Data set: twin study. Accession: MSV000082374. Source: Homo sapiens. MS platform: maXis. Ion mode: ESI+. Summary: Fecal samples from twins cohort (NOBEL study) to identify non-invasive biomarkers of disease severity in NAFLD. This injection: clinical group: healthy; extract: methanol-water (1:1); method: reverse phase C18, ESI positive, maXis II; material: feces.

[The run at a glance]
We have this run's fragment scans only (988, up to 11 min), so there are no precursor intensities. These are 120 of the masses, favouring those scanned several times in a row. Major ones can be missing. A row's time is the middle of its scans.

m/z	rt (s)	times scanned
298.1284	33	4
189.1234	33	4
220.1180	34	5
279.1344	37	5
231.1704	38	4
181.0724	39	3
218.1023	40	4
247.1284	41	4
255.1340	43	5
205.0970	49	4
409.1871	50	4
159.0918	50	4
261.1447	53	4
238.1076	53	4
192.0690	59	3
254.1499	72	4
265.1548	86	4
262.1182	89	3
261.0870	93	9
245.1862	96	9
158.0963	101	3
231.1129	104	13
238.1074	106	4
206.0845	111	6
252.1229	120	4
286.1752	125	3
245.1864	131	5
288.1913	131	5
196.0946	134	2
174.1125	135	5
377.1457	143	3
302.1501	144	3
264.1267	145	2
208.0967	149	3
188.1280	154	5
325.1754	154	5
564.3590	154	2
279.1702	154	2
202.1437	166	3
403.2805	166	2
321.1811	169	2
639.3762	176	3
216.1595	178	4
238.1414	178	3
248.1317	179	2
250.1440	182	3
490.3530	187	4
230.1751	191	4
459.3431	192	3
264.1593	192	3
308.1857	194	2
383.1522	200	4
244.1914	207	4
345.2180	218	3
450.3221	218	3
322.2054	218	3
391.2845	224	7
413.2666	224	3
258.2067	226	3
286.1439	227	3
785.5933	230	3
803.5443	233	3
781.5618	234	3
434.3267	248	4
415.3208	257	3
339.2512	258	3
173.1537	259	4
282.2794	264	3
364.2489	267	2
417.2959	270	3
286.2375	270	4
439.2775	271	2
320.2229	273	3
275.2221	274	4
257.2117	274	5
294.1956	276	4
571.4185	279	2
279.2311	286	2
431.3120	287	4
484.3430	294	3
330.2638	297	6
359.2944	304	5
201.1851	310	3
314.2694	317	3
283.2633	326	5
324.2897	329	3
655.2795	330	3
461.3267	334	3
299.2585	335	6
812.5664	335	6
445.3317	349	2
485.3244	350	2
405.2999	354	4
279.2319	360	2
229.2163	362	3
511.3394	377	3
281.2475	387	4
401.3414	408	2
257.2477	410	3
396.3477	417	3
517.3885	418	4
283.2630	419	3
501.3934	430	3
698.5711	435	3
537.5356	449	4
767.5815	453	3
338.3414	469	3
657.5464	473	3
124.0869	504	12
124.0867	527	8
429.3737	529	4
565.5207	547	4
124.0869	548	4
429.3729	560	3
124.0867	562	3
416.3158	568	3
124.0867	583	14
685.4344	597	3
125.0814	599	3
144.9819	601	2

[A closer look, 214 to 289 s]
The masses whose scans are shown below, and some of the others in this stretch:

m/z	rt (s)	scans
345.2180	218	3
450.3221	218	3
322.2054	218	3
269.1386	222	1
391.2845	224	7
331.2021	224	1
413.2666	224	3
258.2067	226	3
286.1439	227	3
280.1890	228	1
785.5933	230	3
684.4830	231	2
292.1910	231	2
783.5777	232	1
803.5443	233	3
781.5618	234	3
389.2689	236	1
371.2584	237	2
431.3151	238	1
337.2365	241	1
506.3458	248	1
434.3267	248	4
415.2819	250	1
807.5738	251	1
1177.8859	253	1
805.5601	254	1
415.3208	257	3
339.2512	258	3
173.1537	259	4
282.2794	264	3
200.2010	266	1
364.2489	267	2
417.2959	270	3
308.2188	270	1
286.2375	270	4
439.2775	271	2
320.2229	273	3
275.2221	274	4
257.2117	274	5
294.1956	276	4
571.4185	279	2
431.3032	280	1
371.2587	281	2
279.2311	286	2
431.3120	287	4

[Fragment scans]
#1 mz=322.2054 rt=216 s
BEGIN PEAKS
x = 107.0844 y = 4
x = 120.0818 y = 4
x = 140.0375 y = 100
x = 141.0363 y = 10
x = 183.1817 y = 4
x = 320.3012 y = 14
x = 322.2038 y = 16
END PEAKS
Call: Assigned ions: 141.0363 C7H9OS+, 140.0375 C3H10NO3S+. Tentative composition C15H32NO4S+.
Possible structures for C15H31NO4S [M+H]+ (probability): 2-[dodecanoyl(methyl)amino]ethanesulfonic acid, CCCCCCCCCCCC(=O)N(C)CCS(=O)(=O)O 0.19; 3-(dodecanoylamino)propane-1-sulfonic acid, CCCCCCCCCCCC(=O)NCCCS(=O)(=O)O 0.07; not listed 0.74

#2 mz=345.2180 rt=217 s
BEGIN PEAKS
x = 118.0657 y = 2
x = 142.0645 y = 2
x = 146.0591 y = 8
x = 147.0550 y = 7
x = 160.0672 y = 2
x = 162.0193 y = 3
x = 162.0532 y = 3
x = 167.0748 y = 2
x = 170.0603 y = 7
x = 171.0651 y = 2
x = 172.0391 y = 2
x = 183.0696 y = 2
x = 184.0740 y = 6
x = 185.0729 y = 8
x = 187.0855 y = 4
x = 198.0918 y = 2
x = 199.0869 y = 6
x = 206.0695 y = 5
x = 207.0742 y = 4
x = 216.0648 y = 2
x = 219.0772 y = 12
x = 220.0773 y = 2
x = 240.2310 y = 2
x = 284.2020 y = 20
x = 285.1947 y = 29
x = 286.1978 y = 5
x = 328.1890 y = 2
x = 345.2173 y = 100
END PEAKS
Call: C20H29N2O3+; most likely C20H28N2O3 as [M+H]+. No structure assigned.

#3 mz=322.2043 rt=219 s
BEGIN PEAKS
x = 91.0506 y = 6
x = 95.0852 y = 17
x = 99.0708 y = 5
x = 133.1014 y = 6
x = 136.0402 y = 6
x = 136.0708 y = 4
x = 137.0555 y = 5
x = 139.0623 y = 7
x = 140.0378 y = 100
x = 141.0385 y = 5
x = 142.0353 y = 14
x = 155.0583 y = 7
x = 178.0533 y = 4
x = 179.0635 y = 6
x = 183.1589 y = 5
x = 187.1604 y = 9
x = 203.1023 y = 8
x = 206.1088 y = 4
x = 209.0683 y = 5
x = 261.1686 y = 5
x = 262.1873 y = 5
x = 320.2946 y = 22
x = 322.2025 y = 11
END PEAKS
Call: Fragment formulas: 178.0533 C6H12NO3S+, 140.0378 C3H10NO3S+, 133.1014 C10H13+, 95.0852 C7H11+. C15H32NO4S+; most likely C15H31NO4S as [M+H]+. No structure assigned.
Possible structures for C15H31NO4S [M+H]+ (probability): 2-[dodecanoyl(methyl)amino]ethanesulfonic acid, CCCCCCCCCCCC(=O)N(C)CCS(=O)(=O)O 0.28; 3-(dodecanoylamino)propane-1-sulfonic acid, CCCCCCCCCCCC(=O)NCCCS(=O)(=O)O 0.11; not listed 0.61

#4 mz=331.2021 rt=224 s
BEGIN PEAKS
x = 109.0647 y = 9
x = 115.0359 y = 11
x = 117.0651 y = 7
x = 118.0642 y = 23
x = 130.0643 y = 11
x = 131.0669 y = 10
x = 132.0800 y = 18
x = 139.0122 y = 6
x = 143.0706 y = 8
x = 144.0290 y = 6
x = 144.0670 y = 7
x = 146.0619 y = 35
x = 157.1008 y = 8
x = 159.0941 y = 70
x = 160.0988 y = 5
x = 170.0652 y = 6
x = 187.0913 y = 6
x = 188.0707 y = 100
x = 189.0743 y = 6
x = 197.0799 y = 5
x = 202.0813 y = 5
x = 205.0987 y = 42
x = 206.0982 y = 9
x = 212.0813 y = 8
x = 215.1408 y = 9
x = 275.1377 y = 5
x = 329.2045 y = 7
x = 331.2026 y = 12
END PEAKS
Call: By mass alone: 157.1008 C12H13+, 143.0706 C7H11O3+, 109.0647 C7H9O+.

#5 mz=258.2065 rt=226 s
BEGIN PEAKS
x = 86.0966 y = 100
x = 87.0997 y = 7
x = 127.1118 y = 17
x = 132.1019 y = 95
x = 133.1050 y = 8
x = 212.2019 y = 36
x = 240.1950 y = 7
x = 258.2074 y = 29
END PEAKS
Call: Fragment formulas: 132.1019 C6H14NO2+, 127.1118 C8H15O+, 86.0966 C5H12N+. C14H28NO3+; most likely C14H27NO3 as [M+H]+. No structure assigned. Class: Carboxylic acids and derivatives.
Possible structures for C14H27NO3 [M+H]+ (probability): Leu-C8:0, CCCCCCCC(=O)NC(CC(C)C)C(=O)O 0.14; 3-methyl-2-(octanoylamino)pentanoic acid, CCCCCCCC(=O)NC(C(=O)O)C(C)CC (in silico) 0.06; not listed 0.80

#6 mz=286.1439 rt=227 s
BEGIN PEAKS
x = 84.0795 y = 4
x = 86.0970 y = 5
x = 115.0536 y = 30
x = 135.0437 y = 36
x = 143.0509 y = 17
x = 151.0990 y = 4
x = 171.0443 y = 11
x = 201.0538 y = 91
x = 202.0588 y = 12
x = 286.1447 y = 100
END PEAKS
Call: Fragments: 201.0538 C12H9O3+, 171.0443 C11H7O2+, 135.0437 C8H7O2+, 115.0536 C9H7+, 86.0970 C5H12N+. Ion formula C17H20NO3+; adduct and structure open. Class: Benzodioxoles.

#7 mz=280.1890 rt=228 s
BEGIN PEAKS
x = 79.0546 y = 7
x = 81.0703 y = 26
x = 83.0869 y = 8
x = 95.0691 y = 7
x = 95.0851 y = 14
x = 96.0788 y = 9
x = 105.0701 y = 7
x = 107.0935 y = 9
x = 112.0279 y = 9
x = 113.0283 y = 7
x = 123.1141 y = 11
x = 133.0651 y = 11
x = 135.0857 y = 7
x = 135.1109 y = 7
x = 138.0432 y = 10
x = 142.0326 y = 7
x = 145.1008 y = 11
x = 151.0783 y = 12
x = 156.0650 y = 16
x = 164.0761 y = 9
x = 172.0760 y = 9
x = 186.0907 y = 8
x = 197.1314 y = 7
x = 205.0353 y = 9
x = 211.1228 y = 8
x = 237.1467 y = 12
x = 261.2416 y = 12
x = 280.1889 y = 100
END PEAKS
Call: Appears at about the same time as scan 5, and the two masses fit one molecule, C14H27NO3, as [M+H]+ there and [M+Na]+ here. Going by this scan only: By mass alone: 145.1008 C11H13+, 105.0701 C8H9+, 95.0851 C7H11+, 81.0703 C6H9+, 79.0546 C6H7+.

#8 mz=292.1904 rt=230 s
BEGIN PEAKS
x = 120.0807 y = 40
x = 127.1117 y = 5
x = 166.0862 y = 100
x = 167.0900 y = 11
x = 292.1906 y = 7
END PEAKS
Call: Fragment formulas: 166.0862 C9H12NO2+, 120.0807 C8H10N+. Ion formula C17H26NO3+; adduct and structure open. Class: Carboxylic acids and derivatives.

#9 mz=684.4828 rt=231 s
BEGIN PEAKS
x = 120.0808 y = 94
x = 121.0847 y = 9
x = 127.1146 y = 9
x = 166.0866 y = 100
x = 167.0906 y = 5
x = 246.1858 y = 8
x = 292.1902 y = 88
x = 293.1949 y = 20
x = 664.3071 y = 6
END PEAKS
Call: By mass alone: 166.0866 C9H12NO2+, 120.0808 C8H10N+.

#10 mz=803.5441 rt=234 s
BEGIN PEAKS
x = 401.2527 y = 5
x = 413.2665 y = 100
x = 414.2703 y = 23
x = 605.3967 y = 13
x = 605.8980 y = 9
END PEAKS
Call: Assigned product ions: 413.2665 C24H38NaO4+, 401.2527 C21H37O7+. Ion formula C48H76NaO8+; adduct and structure open. Class: Steroids and steroid derivatives.

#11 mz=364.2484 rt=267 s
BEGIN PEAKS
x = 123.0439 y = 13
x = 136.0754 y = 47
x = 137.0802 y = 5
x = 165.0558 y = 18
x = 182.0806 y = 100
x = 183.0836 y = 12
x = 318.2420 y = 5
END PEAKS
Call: Assigned product ions: 318.2420 C20H32NO2+, 182.0806 C9H12NO3+, 136.0754 C8H10NO+, 123.0439 C7H7O2+. [M+H]+ of C21H33NO4; probably N-Dodecanoyl-Tyrosine, CCCCCCCCCCCC(=O)NC(Cc1ccc(O)cc1)C(=O)O or a near isomer. Class: Carboxylic acids and derivatives.

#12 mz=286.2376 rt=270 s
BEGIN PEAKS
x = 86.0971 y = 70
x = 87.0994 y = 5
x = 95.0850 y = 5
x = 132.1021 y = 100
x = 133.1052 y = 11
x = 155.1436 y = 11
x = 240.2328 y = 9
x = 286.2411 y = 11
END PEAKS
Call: Fragment formulas: 132.1021 C6H14NO2+, 86.0971 C5H12N+. [M+H]+ of C16H31NO3; a weak lead is 2-(decanoylamino)hexanoic acid, CCCCCCCCCC(=O)NC(CCCC)C(=O)O or something close to it. Class: Carboxylic acids and derivatives.

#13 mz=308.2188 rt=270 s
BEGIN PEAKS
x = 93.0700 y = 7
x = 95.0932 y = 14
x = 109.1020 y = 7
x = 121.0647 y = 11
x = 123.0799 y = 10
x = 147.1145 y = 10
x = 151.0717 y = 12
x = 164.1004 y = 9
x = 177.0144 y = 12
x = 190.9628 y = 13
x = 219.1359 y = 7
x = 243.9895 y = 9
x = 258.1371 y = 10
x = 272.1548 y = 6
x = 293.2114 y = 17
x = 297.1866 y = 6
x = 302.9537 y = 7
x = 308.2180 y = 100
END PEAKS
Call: Appears at about the same time as scan 12, and together they fit one molecule, C16H31NO3, as [M+H]+ there and [M+Na]+ here. That would make the ion C16H31NNaO3+.

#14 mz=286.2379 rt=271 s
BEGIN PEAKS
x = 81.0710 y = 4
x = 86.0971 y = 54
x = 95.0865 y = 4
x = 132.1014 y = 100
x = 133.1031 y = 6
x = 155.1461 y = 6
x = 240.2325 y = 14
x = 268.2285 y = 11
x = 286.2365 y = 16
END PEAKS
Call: Precursor loses H2O to 268.2285, CH2O2 to 240.2325. Fragment formulas: 132.1014 C6H14NO2+, 86.0971 C5H12N+. [M+H]+ of C16H31NO3; a weak lead is 2-(decanoylamino)hexanoic acid, CCCCCCCCCC(=O)NC(CCCC)C(=O)O or something close to it. Class: Carboxylic acids and derivatives.

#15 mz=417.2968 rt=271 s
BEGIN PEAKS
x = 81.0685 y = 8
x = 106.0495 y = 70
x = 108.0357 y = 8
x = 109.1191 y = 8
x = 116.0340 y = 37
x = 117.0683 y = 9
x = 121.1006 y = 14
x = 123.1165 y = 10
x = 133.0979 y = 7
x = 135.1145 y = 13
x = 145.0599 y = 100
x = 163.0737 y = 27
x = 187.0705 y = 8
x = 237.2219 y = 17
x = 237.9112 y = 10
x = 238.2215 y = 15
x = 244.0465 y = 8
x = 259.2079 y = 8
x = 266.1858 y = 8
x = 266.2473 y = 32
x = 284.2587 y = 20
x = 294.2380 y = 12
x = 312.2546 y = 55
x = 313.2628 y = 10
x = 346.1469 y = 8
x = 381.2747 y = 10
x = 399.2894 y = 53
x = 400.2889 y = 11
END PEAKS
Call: Tentative composition C21H41N2O6+. This scan alone may not settle the call.
Possible structures for C21H40N2O6 [M+H]+ (probability): CCCCCCCCCCCCCC(O)CC(=O)NCC(=O)NC(CO)C(=O)O (in silico) 0.07; CCCCCCCCCCCCCCC(O)C(=O)NCC(=O)NC(CO)C(=O)O (in silico) 0.04; not listed 0.89

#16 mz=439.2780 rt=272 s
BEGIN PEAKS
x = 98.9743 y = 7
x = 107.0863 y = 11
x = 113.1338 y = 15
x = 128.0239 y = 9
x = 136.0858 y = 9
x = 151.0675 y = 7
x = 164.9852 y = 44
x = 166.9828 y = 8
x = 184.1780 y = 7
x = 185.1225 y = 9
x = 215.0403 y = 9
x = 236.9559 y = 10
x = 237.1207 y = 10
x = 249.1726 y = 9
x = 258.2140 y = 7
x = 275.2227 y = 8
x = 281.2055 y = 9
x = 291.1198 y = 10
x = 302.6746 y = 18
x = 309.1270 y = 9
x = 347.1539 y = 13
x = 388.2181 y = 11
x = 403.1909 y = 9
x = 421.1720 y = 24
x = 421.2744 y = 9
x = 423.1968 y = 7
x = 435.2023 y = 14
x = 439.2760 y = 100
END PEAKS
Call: Ion formula C21H40N2NaO6+; adduct and structure open. This ion alone may not settle the call. Some main peaks are unassigned, so the spectrum may be mixed.

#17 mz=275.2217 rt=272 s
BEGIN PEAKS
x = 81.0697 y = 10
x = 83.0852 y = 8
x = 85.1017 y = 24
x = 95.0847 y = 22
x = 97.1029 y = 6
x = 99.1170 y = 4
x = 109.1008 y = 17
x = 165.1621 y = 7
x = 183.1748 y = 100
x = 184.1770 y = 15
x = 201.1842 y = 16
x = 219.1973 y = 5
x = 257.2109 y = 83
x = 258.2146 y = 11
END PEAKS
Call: Peaks explained: 257.2109 C15H29O3+, 201.1842 C12H25O2+, 183.1748 C12H23O+, 109.1008 C8H13+, 95.0847 C7H11+, 85.1017 C6H13+. Ion formula C15H31O4+; adduct and structure open. Class: Glycerolipids.

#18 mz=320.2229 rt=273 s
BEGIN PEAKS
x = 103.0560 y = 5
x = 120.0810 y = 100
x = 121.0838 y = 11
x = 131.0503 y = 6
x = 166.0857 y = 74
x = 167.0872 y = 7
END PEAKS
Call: Marker ions: 120.0810 phenylalanine immonium. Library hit: Phe-C10:0; C19H29NO3; [M+H]+; CCCCCCCCCC(=O)NC(Cc1ccccc1)C(=O)O. A positional isomer or stereoisomer could give the same spectrum.

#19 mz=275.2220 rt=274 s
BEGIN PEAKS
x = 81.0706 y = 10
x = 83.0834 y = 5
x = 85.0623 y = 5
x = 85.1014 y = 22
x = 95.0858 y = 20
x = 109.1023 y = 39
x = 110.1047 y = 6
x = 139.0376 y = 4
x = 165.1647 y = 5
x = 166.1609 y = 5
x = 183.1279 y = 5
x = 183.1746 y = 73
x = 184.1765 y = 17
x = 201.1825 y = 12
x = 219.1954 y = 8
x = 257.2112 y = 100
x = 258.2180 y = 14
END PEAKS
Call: Precursor loses H2O to 257.2112. Assigned product ions: 257.2112 C15H29O3+, 183.1746 C12H23O+, 85.1014 C6H13+. Likely the lipid MG 12:0 (C15H30O4, [M+H]+).

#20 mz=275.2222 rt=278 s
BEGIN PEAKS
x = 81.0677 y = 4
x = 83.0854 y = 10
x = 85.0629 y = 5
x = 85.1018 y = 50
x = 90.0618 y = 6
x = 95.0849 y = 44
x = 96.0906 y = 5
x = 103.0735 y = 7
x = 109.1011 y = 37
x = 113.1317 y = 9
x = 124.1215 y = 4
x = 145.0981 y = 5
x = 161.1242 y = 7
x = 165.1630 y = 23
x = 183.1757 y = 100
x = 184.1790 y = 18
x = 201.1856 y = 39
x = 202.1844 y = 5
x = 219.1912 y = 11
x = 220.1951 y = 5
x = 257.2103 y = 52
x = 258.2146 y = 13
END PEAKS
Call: Assigned product ions: 257.2103 C15H29O3+, 201.1856 C12H25O2+, 165.1630 C12H21+, 109.1011 C8H13+, 95.0849 C7H11+, 85.1018 C6H13+. Ion formula C15H31O4+; adduct and structure open. Class: Glycerolipids.

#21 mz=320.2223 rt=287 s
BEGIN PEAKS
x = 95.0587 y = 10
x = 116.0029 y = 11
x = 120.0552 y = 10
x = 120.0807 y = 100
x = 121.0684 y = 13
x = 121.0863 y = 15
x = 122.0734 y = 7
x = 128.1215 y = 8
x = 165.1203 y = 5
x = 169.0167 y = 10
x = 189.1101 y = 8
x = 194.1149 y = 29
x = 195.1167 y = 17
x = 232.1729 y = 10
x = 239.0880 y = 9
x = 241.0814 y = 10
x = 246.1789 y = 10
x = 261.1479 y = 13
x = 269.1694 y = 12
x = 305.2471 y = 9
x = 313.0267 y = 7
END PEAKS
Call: Precursor loses C3H9N to 261.1479. Assigned product ions: 261.1479 C16H21O3+, 120.0807 C8H10N+. [M+H]+ of C19H29NO3; probably Phe-C10:0, CCCCCCCCCC(=O)NC(Cc1ccccc1)C(=O)O or a near isomer.

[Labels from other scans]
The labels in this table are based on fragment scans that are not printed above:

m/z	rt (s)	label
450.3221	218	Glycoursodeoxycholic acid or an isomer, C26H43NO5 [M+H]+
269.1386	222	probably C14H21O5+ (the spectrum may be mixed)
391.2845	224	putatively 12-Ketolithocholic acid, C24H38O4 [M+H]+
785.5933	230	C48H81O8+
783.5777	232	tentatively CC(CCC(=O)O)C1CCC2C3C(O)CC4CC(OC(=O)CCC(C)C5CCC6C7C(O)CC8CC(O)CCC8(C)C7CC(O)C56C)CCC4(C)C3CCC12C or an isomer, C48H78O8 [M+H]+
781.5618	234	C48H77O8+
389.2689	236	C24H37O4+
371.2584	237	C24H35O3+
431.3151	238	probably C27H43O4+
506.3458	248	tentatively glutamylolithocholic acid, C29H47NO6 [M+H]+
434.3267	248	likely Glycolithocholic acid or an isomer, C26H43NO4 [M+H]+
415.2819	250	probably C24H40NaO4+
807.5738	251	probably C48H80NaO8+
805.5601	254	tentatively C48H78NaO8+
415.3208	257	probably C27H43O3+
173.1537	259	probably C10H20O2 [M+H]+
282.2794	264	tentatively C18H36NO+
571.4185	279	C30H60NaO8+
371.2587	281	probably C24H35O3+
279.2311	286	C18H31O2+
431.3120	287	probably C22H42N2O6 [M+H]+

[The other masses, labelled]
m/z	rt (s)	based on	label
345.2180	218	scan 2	probably C20H28N2O3 [M+H]+
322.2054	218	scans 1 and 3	probably C15H31NO4S [M+H]+
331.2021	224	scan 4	unknown
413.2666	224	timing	probably [M+Na]+ of the molecule that gives 391.2845 (putatively 12-Ketolithocholic acid)
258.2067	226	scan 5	probably C14H27NO3 [M+H]+
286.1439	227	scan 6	C17H20NO3+
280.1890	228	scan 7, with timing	probably [M+Na]+ of the molecule that gives 258.2067 (C14H27NO3)
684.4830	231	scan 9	unknown
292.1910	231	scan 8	C17H26NO3+
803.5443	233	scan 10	C48H76NaO8+
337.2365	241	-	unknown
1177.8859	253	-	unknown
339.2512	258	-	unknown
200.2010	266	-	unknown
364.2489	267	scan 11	likely N-Dodecanoyl-Tyrosine or an isomer, C21H33NO4 [M+H]+
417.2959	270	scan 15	tentatively C21H41N2O6+
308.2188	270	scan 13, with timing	probably [M+Na]+ of the molecule that gives 286.2375 (tentatively 2-(decanoylamino)hexanoic acid or an isomer)
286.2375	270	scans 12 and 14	tentatively 2-(decanoylamino)hexanoic acid or an isomer, C16H31NO3 [M+H]+
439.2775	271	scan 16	probably C21H40N2NaO6+ (the spectrum may be mixed)
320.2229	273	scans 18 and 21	putatively Phe-C10:0, C19H29NO3 [M+H]+
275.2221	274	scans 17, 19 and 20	likely MG 12:0, C15H30O4 [M+H]+
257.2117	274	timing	probably [M+H-H2O]+ of the molecule that gives 275.2221 (likely MG 12:0)
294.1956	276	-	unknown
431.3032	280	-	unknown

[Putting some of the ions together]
- At 224 s, 2 masses probably come from one molecule, putatively 12-Ketolithocholic acid (C24H38O4): 391.2845 [M+H]+ and 413.2666 [M+Na]+.
- At 226 s, 2 masses probably come from one molecule, C14H27NO3: 258.2067 [M+H]+ and 280.1890 [M+Na]+.
- At 270 s, 2 masses probably come from one molecule, tentatively 2-(decanoylamino)hexanoic acid or an isomer (C16H31NO3): 286.2375 [M+H]+ and 308.2188 [M+Na]+.
- At 274 s, 2 masses probably come from one molecule, likely MG 12:0 (C15H30O4): 275.2221 [M+H]+ and 257.2117 [M+H-H2O]+.